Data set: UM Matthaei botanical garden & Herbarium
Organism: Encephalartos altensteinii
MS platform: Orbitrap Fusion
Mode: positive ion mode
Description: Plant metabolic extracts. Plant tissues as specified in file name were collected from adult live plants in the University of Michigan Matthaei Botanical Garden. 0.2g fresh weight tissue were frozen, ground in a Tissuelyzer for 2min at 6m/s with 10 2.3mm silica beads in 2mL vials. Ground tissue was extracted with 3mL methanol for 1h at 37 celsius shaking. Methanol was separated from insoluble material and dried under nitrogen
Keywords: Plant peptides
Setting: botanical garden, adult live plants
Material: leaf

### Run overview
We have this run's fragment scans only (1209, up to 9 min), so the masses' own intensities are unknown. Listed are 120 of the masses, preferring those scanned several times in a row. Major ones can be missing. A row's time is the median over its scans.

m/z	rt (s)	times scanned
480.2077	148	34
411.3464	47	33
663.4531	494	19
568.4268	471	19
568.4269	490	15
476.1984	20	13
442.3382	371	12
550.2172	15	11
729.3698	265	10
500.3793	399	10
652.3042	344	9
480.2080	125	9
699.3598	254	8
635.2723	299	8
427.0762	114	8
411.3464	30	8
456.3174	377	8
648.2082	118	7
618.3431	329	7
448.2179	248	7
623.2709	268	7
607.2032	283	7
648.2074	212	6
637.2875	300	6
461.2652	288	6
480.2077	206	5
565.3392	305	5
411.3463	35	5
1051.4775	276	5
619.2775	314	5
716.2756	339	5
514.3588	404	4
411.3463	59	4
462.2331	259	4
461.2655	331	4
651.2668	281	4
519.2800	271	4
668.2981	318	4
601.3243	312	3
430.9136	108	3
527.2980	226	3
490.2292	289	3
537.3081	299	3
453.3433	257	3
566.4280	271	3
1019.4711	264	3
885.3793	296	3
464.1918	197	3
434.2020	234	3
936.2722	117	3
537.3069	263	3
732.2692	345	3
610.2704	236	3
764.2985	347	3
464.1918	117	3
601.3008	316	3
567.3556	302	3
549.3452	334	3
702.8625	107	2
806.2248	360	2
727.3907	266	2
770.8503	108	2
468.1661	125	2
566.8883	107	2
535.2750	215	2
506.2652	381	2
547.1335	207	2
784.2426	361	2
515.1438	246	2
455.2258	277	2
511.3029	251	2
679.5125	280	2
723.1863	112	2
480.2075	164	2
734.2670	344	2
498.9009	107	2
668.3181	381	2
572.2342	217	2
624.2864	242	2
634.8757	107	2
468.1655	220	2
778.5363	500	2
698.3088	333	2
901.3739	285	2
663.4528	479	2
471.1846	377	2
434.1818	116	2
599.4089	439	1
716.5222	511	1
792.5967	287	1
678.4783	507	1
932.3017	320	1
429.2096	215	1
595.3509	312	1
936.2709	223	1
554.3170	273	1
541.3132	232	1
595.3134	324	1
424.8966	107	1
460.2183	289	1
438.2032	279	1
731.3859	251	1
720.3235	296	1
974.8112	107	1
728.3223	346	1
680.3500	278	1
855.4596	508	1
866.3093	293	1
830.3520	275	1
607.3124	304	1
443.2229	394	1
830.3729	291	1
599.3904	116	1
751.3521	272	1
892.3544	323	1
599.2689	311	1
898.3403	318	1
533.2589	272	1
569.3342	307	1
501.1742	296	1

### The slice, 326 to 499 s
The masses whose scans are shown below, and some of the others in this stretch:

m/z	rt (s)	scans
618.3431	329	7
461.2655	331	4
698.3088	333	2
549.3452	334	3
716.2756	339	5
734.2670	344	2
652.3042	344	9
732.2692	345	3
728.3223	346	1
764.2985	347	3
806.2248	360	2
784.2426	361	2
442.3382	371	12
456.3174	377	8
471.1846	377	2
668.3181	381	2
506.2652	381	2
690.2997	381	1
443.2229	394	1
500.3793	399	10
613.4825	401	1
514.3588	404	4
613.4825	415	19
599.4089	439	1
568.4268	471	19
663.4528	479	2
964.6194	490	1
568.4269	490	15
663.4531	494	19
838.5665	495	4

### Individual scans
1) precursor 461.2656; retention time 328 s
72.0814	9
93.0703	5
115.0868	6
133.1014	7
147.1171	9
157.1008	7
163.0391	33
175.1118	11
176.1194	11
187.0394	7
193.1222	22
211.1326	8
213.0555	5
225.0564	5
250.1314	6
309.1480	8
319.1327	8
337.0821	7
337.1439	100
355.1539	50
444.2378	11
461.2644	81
Best ion formula, uncertain: C28H38NaO4+. Another ion of the same compound would help confirm this.

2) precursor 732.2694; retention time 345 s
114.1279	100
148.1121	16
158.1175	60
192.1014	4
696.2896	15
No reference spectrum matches. Formula: undetermined. Fragments with one fitting formula: 148.1121 C10H14N+, 114.1279 C7H16N+.

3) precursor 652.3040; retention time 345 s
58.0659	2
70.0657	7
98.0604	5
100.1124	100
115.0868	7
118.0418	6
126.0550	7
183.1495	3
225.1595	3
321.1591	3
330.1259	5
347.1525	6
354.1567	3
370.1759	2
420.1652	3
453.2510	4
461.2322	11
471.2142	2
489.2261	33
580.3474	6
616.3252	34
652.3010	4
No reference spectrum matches. Formula: undetermined. Fragments with one fitting formula: 115.0868 C5H11N2O+, 100.1124 C6H14N+, 70.0657 C4H8N+.

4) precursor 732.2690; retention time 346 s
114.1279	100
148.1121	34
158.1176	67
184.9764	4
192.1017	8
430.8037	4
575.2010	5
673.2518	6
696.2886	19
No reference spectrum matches. Formula: undetermined. Fragments with one fitting formula: 148.1121 C10H14N+, 114.1279 C7H16N+.

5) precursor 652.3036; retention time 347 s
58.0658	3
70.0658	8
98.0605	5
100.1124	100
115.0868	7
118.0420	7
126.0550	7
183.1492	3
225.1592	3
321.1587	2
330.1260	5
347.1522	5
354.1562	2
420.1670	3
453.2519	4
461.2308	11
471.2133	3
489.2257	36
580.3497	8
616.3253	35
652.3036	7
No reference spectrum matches. Formula: undetermined. Neutral losses: HCl to 616.3253. Fragments with one fitting formula: 126.0550 C6H8NO2+, 115.0868 C5H11N2O+, 100.1124 C6H14N+, 98.0605 C5H8NO+, 70.0658 C4H8N+.

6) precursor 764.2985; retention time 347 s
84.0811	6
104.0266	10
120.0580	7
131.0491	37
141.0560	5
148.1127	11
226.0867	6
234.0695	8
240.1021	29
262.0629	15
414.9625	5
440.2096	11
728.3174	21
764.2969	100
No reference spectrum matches. Formula: undetermined. Fragments with one fitting formula: 148.1127 C10H14N+, 84.0811 C5H10N+.

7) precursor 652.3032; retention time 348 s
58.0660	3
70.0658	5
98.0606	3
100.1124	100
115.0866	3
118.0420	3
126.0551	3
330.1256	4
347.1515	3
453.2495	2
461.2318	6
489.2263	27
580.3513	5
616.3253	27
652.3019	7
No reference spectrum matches. Formula: undetermined. Neutral losses: HCl to 616.3253. Fragments with one fitting formula: 100.1124 C6H14N+, 70.0658 C4H8N+.

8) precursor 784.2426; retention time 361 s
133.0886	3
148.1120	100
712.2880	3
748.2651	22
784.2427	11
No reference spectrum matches. Formula: undetermined. Neutral losses: HCl to 748.2651. Fragments with one fitting formula: 148.1120 C10H14N+.

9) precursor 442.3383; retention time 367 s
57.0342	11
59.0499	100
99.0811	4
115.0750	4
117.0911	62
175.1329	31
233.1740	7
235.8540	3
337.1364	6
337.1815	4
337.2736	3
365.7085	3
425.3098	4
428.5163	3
[M+NH4]+ of C21H44O8, probably PPG (7), CC(O)COC(C)COC(C)COC(C)COC(C)COC(C)COC(C)CO.
Peak assignments: 57.0342: C3H5O+; 59.0499: C3H7O+; 99.0811: C6H11O+; 117.0911: C6H13O2+; 175.1329: C9H19O3+; 233.1740: C12H25O4+
Structure candidates for C21H44O8 [M+NH4]+, most likely first: PPG (7), CC(O)COC(C)COC(C)COC(C)COC(C)COC(C)COC(C)CO 0.86; CC(O)COCC(C)OCC(C)OCC(C)OCC(C)OCC(C)OCC(C)O 0.03; other 0.11

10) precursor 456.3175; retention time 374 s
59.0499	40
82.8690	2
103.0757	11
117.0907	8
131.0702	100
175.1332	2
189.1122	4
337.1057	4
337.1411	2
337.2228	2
C21H46NO9+; most likely C21H42O9 as [M+NH4]+. No structure assigned.
Peak assignments: 59.0499: C3H7O+; 103.0757: C5H11O2+; 117.0907: C6H13O2+; 131.0702: C6H11O3+
Structure candidates for C21H42O9 [M+NH4]+, most likely first: CC(O)COC(C)COC(C)COC(C)COC(C)COC(C)COC(C)C(=O)O (in silico) 0.15; CC(O)COC(C)COC(C)COC(C)COC(C)COC(C)COCCC(=O)O 0.05; other 0.80

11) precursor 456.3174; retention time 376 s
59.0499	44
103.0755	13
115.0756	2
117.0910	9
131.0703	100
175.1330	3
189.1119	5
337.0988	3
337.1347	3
C21H46NO9+; most likely C21H42O9 as [M+NH4]+. No structure assigned.
Peak assignments: 59.0499: C3H7O+; 103.0755: C5H11O2+; 117.0910: C6H13O2+; 131.0703: C6H11O3+; 189.1119: C9H17O4+
Structure candidates for C21H42O9 [M+NH4]+, most likely first: CC(O)COC(C)COC(C)COC(C)COC(C)COC(C)COC(C)C(=O)O (in silico) 0.15; CC(O)COC(C)COC(C)COC(C)COC(C)COC(C)COCCC(=O)O 0.05; other 0.80

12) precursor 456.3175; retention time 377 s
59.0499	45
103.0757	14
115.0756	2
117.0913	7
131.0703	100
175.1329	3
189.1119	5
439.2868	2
C21H46NO9+; most likely C21H42O9 as [M+NH4]+. No structure assigned.
Peak assignments: 59.0499: C3H7O+; 103.0757: C5H11O2+; 117.0913: C6H13O2+; 131.0703: C6H11O3+; 189.1119: C9H17O4+
Structure candidates for C21H42O9 [M+NH4]+, most likely first: CC(O)COC(C)COC(C)COC(C)COC(C)COC(C)COC(C)C(=O)O (in silico) 0.15; CC(O)COC(C)COC(C)COC(C)COC(C)COC(C)COCCC(=O)O 0.05; other 0.80

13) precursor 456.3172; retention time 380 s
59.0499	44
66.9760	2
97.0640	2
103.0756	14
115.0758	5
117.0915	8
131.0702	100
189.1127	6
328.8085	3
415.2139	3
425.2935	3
C21H46NO9+; most likely C21H42O9 as [M+NH4]+. No structure assigned. Class: Organooxygen compounds.
Peak assignments: 59.0499: C3H7O+; 103.0756: C5H11O2+; 115.0758: C6H11O2+; 117.0915: C6H13O2+; 131.0702: C6H11O3+; 189.1127: C9H17O4+
Structure candidates for C21H42O9 [M+NH4]+, most likely first: CC(O)COC(C)COC(C)COC(C)COC(C)COC(C)COC(C)C(=O)O (in silico) 0.15; CC(O)COC(C)COC(C)COC(C)COC(C)COC(C)COCCC(=O)O 0.05; other 0.80

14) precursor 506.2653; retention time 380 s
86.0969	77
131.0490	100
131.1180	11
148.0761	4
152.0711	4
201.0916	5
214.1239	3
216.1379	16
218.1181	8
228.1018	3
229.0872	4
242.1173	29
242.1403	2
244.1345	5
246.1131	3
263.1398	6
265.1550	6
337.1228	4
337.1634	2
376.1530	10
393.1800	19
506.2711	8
C29H36N3O5+; most likely C29H35N3O5 as [M+H]+. No structure assigned.
Peak assignments: 86.0969: C5H12N+; 131.0490: C9H7O+; 131.1180: C6H15N2O+; 152.0711: C8H10NO2+; 201.0916: C13H13O2+; 216.1379: C14H18NO+; 218.1181: C13H16NO2+; 242.1173: C15H16NO2+; 244.1345: C15H18NO2+; 263.1398: C14H19N2O3+; 265.1550: C14H21N2O3+; 376.1530: C23H22NO4+ (C6H14N2O lost); 393.1800: C23H25N2O4+ (C6H11NO lost); 506.2711: precursor

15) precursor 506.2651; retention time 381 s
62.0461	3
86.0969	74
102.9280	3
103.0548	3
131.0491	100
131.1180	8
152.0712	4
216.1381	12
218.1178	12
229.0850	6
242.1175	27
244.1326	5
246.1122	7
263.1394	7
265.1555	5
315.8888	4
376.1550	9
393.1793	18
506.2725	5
C29H36N3O5+; most likely C29H35N3O5 as [M+H]+. No structure assigned.
Peak assignments: 86.0969: C5H12N+; 131.0491: C9H7O+; 131.1180: C6H15N2O+; 152.0712: C8H10NO2+; 216.1381: C14H18NO+; 218.1178: C13H16NO2+; 242.1175: C15H16NO2+; 244.1326: C15H18NO2+; 246.1122: C14H16NO3+; 263.1394: C14H19N2O3+; 265.1555: C14H21N2O3+; 376.1550: C23H22NO4+ (C6H14N2O lost); 393.1793: C23H25N2O4+ (C6H11NO lost)

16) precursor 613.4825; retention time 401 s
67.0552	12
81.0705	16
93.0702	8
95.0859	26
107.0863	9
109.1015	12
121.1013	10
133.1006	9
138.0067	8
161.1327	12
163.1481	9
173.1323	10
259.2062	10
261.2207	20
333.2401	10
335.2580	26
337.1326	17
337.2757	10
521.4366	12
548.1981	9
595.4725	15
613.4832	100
Composition C39H65O5+; not identified further.
Peak assignments: 67.0552: C5H7+; 81.0705: C6H9+; 93.0702: C7H9+; 95.0859: C7H11+; 107.0863: C8H11+; 109.1015: C8H13+; 121.1013: C9H13+; 133.1006: C10H13+; 161.1327: C12H17+; 163.1481: C12H19+; 173.1323: C13H17+; 259.2062: C18H27O+; 261.2207: C18H29O+; 335.2580: C21H35O3+; 337.2757: C21H37O3+; 521.4366: C36H57O2+ (C3H8O3 lost); 595.4725: C39H63O4+ (H2O lost); 613.4832: precursor

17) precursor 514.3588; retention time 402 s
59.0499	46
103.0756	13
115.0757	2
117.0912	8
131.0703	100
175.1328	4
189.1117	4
C24H52NO10+; most likely C24H48O10 as [M+NH4]+. No structure assigned.
Peak assignments: 59.0499: C3H7O+; 103.0756: C5H11O2+; 117.0912: C6H13O2+; 131.0703: C6H11O3+
Structure candidates for C24H48O10 [M+NH4]+, most likely first: CC(O)COC(C)COC(C)COC(C)COC(C)COC(C)COC(C)COC(C)C(=O)O (in silico) 0.16; CC(O)COC(C)COC(C)COC(C)C(=O)OC(C)COC(C)COC(C)COC(C)CO 0.08; CC(O)COC(C)COC(C)COC(C)COC(C)COC(C)COC(C)COCCC(=O)O 0.04; other 0.72

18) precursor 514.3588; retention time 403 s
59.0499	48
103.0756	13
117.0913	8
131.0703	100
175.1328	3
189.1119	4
C24H52NO10+; most likely C24H48O10 as [M+NH4]+. No structure assigned.
Peak assignments: 59.0499: C3H7O+; 103.0756: C5H11O2+; 117.0913: C6H13O2+; 131.0703: C6H11O3+; 189.1119: C9H17O4+
Structure candidates for C24H48O10 [M+NH4]+, most likely first: CC(O)COC(C)COC(C)COC(C)COC(C)COC(C)COC(C)COC(C)C(=O)O (in silico) 0.16; CC(O)COC(C)COC(C)COC(C)C(=O)OC(C)COC(C)COC(C)COC(C)CO 0.08; CC(O)COC(C)COC(C)COC(C)COC(C)COC(C)COC(C)COCCC(=O)O 0.04; other 0.72

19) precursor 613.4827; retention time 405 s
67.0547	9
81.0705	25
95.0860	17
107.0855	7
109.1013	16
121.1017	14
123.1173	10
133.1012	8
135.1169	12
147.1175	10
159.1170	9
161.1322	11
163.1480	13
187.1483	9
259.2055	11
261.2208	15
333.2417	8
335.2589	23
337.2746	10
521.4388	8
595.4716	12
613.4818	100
Composition C39H65O5+; not identified further.
Peak assignments: 67.0547: C5H7+; 81.0705: C6H9+; 95.0860: C7H11+; 107.0855: C8H11+; 109.1013: C8H13+; 121.1017: C9H13+; 123.1173: C9H15+; 133.1012: C10H13+; 135.1169: C10H15+; 147.1175: C11H15+; 159.1170: C12H15+; 161.1322: C12H17+; 163.1480: C12H19+; 187.1483: C14H19+; 259.2055: C18H27O+; 261.2208: C18H29O+; 333.2417: C21H33O3+; 335.2589: C21H35O3+; 337.2746: C21H37O3+; 595.4716: C39H63O4+ (H2O lost); 613.4818: precursor

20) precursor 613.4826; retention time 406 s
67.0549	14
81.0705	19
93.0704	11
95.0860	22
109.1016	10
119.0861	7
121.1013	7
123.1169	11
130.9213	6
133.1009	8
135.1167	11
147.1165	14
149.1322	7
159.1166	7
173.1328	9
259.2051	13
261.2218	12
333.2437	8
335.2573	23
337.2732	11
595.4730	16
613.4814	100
Composition C39H65O5+; not identified further. Class: Glycerolipids.
Peak assignments: 67.0549: C5H7+; 81.0705: C6H9+; 93.0704: C7H9+; 95.0860: C7H11+; 109.1016: C8H13+; 119.0861: C9H11+; 121.1013: C9H13+; 123.1169: C9H15+; 133.1009: C10H13+; 135.1167: C10H15+; 147.1165: C11H15+; 149.1322: C11H17+; 159.1166: C12H15+; 173.1328: C13H17+; 259.2051: C18H27O+; 261.2218: C18H29O+; 333.2437: C21H33O3+; 335.2573: C21H35O3+; 337.2732: C21H37O3+; 595.4730: C39H63O4+ (H2O lost); 613.4814: precursor

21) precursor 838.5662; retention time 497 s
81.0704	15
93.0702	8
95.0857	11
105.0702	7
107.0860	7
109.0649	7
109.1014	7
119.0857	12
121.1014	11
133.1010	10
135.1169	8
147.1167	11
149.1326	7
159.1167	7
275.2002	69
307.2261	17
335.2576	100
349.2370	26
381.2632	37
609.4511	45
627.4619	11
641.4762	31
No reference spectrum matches. Formula: undetermined. Fragments with one fitting formula: 159.1167 C12H15+, 149.1326 C11H17+, 147.1167 C11H15+, 135.1169 C10H15+, 133.1010 C10H13+, 121.1014 C9H13+, 119.0857 C9H11+, 109.1014 C8H13+, 109.0649 C7H9O+, 107.0860 C8H11+, 105.0702 C8H9+, 95.0857 C7H11+, 93.0702 C7H9+, 81.0704 C6H9+.

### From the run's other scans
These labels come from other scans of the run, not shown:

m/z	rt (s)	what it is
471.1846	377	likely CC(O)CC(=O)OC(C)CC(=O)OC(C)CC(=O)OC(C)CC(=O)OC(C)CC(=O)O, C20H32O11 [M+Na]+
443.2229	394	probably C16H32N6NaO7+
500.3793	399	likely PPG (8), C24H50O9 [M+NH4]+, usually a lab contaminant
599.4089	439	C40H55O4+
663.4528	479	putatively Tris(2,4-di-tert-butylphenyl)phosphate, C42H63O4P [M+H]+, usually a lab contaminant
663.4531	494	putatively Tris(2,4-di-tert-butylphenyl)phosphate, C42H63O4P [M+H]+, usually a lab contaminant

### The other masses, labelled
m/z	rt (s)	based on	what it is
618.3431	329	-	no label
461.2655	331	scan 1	tentatively C28H38NaO4+
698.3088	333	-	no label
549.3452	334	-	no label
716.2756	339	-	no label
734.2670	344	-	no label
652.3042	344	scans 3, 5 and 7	no label
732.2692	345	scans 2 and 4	no label
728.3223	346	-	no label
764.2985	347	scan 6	no label
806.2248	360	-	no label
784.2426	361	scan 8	no label
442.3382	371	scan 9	likely PPG (7), C21H44O8 [M+NH4]+, usually a lab contaminant
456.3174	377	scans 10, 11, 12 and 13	probably C21H42O9 [M+NH4]+
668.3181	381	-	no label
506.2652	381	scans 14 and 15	probably C29H35N3O5 [M+H]+
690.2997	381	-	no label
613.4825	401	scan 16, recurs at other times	C39H65O5+ (perhaps background, or a peak's tail)
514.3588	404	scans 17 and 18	probably C24H48O10 [M+NH4]+
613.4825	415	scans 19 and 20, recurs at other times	C39H65O5+ (perhaps background, or a peak's tail)
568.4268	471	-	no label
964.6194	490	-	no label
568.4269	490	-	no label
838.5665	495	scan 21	no label